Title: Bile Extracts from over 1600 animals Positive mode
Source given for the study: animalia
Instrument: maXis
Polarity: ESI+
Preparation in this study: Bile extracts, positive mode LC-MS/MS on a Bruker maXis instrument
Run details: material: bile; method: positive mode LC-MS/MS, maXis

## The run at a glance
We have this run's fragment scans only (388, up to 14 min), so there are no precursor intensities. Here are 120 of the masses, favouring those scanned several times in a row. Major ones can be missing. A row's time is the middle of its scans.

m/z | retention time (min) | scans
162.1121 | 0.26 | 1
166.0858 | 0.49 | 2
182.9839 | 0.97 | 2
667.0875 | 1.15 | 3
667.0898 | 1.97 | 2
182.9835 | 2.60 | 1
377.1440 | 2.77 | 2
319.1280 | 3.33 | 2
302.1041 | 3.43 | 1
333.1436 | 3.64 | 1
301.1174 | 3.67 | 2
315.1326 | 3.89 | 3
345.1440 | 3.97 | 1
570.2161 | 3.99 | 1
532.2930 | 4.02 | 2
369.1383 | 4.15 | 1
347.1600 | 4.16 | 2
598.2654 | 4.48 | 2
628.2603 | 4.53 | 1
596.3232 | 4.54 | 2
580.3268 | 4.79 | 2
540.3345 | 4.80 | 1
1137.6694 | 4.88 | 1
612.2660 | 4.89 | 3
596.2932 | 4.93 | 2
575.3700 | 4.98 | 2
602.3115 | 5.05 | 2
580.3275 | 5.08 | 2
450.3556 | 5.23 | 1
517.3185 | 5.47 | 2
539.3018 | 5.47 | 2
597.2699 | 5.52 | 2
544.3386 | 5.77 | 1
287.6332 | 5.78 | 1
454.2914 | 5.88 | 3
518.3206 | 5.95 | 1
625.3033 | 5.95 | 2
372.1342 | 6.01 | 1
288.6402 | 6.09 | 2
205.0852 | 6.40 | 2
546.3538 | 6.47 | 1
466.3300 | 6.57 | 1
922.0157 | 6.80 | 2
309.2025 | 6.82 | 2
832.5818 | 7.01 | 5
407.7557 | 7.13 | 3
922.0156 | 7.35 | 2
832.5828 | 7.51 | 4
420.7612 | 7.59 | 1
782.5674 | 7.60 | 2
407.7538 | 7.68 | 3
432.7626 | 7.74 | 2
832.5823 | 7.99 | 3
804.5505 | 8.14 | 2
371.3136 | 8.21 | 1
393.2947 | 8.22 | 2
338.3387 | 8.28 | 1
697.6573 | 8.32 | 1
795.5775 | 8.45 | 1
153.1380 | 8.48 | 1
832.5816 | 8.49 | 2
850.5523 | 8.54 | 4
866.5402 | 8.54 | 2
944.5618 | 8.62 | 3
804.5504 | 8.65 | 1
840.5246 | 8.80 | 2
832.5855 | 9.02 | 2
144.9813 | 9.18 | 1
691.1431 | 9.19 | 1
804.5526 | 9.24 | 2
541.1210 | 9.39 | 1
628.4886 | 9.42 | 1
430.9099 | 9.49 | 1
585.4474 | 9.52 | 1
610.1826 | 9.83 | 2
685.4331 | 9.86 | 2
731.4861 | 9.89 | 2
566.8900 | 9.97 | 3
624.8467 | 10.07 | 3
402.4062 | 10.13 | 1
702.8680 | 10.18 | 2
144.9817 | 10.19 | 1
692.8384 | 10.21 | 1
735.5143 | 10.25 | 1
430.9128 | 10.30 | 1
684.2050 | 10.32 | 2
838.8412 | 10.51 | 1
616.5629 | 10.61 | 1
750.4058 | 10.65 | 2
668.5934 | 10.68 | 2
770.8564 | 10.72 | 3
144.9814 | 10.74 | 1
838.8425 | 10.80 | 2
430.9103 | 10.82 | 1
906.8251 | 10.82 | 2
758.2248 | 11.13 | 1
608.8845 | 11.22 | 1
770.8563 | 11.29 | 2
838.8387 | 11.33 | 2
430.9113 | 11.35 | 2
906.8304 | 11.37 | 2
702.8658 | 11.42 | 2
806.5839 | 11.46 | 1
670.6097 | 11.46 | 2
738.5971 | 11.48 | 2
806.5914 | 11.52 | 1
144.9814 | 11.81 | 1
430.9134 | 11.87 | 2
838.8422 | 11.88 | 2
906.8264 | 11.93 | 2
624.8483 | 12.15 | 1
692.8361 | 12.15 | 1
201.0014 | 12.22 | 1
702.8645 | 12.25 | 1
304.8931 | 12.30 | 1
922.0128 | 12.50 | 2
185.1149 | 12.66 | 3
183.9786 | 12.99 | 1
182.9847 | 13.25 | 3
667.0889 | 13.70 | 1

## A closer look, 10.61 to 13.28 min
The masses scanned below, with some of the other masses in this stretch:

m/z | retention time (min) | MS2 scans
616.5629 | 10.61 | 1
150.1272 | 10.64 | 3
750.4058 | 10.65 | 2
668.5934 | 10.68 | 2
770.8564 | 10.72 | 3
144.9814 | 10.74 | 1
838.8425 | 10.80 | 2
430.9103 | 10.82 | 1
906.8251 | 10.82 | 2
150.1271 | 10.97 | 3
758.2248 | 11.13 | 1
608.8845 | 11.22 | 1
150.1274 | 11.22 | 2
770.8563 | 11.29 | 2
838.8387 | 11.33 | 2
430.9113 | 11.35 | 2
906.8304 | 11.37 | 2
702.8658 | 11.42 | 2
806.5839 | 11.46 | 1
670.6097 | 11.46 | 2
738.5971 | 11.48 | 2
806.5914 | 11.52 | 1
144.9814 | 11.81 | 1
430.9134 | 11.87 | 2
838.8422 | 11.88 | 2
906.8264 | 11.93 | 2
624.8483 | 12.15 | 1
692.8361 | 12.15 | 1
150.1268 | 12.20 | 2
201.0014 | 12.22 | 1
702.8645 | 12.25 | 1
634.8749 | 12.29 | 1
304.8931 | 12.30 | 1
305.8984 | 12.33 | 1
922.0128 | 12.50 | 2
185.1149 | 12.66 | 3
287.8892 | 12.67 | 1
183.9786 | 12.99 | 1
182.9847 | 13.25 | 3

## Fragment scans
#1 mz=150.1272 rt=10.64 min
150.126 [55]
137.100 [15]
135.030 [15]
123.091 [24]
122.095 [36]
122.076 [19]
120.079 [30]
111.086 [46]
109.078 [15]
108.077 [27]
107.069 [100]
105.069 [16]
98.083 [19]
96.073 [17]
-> Best ion formula, uncertain: C10H16N+. Some main peaks are unassigned, so the spectrum may be mixed.

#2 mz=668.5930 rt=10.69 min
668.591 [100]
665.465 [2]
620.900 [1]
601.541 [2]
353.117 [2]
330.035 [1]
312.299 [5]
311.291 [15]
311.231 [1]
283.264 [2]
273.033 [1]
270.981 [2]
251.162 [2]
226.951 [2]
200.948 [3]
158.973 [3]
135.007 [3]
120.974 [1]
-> Reads as inorganic or metal-containing ion. A better scan would help confirm this. Estimated probability 0.78.

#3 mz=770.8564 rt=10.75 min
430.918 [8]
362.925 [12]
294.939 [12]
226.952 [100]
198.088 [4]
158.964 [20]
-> Reads as salt cluster ion. Estimated probability 0.90.

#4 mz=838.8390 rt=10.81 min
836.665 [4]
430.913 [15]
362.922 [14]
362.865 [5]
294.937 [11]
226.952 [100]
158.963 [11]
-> Reads as salt cluster ion. Estimated probability 0.89.

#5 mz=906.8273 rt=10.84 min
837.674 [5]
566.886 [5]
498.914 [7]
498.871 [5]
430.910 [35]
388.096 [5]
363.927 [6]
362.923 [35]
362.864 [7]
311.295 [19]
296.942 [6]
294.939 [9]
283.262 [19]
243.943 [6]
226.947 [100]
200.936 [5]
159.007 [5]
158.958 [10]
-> Reads as salt cluster ion. Estimated probability 0.81.

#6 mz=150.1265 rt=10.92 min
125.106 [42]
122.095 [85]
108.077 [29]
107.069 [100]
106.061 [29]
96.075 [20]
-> Neutral losses: C2H4 to 122.095. No formula scored well. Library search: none.

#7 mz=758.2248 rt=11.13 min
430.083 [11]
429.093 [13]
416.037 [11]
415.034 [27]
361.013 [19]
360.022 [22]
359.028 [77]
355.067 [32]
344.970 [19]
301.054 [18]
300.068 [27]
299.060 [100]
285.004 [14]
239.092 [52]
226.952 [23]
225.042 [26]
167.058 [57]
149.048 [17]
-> Reads as siloxane background ion. Estimated probability 0.95.

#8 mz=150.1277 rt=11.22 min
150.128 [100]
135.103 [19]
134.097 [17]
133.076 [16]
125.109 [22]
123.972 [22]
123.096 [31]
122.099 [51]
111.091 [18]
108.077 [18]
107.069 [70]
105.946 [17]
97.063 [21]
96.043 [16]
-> Composition C10H16N+; not identified further. A better scan would help confirm this. Some main peaks are unassigned, so the spectrum may be mixed.

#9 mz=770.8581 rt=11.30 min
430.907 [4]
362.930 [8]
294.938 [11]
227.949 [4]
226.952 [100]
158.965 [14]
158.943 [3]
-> Likely salt cluster ion: C11H7O18F6Na10+. Estimated probability 0.90.

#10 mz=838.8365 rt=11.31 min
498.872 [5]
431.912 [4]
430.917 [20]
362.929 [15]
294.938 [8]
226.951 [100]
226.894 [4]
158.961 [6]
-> Reads as salt cluster ion. Estimated probability 0.89.

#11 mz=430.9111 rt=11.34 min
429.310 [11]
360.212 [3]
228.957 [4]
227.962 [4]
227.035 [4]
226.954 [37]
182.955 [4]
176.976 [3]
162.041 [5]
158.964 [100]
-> Reads as salt cluster ion. Estimated probability 0.80.

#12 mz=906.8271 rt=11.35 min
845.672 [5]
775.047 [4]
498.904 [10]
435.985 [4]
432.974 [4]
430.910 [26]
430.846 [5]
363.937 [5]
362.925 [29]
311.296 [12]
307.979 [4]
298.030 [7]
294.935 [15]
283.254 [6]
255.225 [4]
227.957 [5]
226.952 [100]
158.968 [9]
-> Reads as salt cluster ion. Estimated probability 0.90.

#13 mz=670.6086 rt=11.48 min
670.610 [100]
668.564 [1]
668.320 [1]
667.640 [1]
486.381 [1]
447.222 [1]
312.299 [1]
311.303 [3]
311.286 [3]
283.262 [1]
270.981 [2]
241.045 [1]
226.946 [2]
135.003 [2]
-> Reads as inorganic or metal-containing ion. A better scan would help confirm this. Estimated probability 0.78.

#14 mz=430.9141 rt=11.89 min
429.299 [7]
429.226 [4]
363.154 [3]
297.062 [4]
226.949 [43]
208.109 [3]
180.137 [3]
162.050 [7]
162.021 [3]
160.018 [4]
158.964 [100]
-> Reads as salt cluster ion. Estimated probability 0.89.

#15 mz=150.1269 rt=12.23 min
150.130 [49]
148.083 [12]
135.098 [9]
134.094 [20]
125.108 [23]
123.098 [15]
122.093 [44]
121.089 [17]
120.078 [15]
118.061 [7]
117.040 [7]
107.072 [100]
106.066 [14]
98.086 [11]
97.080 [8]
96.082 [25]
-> Composition C10H16N+; not identified further. A better scan would help confirm this. Estimated probability 0.98.
Possible structures for C10H16N [M]+ (probability):
- 1,2-diethyl-5-methylpyridin-1-ium, CCc1ccc(C)c[n+]1CC 0.06
- 1,5-diethyl-2-methylpyridin-1-ium, CCc1ccc(C)[n+](CC)c1 0.04
- 1,3-diethyl-5-methylpyridin-1-ium, CCc1cc(C)c[n+](CC)c1 0.03
- not listed 0.87
Annotated peaks:
- m/z 96.082 C6H10N+ loss of C4H6
- m/z 106.066 C7H8N+ loss of C3H8

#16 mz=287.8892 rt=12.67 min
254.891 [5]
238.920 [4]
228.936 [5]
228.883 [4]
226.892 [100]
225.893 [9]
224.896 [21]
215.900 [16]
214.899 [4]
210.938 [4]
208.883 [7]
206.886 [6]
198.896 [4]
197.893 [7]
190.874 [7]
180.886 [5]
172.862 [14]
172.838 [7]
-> Reads as inorganic or metal-containing ion. Estimated probability 0.80.

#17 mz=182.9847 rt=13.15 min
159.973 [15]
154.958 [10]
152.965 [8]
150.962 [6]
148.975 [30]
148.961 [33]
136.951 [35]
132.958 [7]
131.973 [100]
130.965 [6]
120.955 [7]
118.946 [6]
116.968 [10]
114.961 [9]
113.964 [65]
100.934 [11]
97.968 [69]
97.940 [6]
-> Reads as inorganic or metal-containing ion. Estimated probability 0.80.

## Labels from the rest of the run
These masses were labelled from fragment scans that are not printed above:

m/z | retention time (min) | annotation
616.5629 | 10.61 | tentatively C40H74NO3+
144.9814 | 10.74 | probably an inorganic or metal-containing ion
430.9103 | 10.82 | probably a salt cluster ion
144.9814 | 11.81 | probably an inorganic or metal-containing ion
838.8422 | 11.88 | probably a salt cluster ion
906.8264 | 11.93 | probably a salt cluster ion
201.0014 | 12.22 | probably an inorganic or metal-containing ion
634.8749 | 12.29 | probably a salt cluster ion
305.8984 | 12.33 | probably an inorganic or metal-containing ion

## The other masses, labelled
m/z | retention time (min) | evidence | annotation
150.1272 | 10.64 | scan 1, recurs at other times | tentatively C10H16N+ (the spectrum may be mixed) (perhaps background, or a peak's tail)
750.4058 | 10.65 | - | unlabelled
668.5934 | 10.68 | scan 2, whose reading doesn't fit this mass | unlabelled
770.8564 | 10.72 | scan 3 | probably a salt cluster ion
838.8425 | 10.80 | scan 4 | probably a salt cluster ion
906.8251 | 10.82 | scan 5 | probably a salt cluster ion
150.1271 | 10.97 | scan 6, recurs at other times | unlabelled (perhaps background, or a peak's tail)
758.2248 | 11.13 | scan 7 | probably a siloxane background ion
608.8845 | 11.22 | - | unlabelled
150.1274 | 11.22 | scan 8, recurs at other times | probably C10H16N+ (the spectrum may be mixed) (perhaps background, or a peak's tail)
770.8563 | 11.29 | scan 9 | probably a salt cluster ion
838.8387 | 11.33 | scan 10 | probably a salt cluster ion
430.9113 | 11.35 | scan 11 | probably a salt cluster ion
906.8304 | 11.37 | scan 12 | probably a salt cluster ion
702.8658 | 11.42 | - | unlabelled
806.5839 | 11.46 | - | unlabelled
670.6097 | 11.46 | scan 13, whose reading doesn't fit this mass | unlabelled
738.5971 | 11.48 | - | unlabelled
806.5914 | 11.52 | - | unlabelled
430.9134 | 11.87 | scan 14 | probably a salt cluster ion
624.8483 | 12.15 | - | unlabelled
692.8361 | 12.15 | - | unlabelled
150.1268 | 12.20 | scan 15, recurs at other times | probably C10H16N+ (perhaps background, or a peak's tail)
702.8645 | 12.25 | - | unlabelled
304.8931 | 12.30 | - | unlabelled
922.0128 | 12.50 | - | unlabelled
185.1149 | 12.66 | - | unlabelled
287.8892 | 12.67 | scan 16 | probably an inorganic or metal-containing ion
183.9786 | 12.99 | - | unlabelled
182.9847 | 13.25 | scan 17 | probably an inorganic or metal-containing ion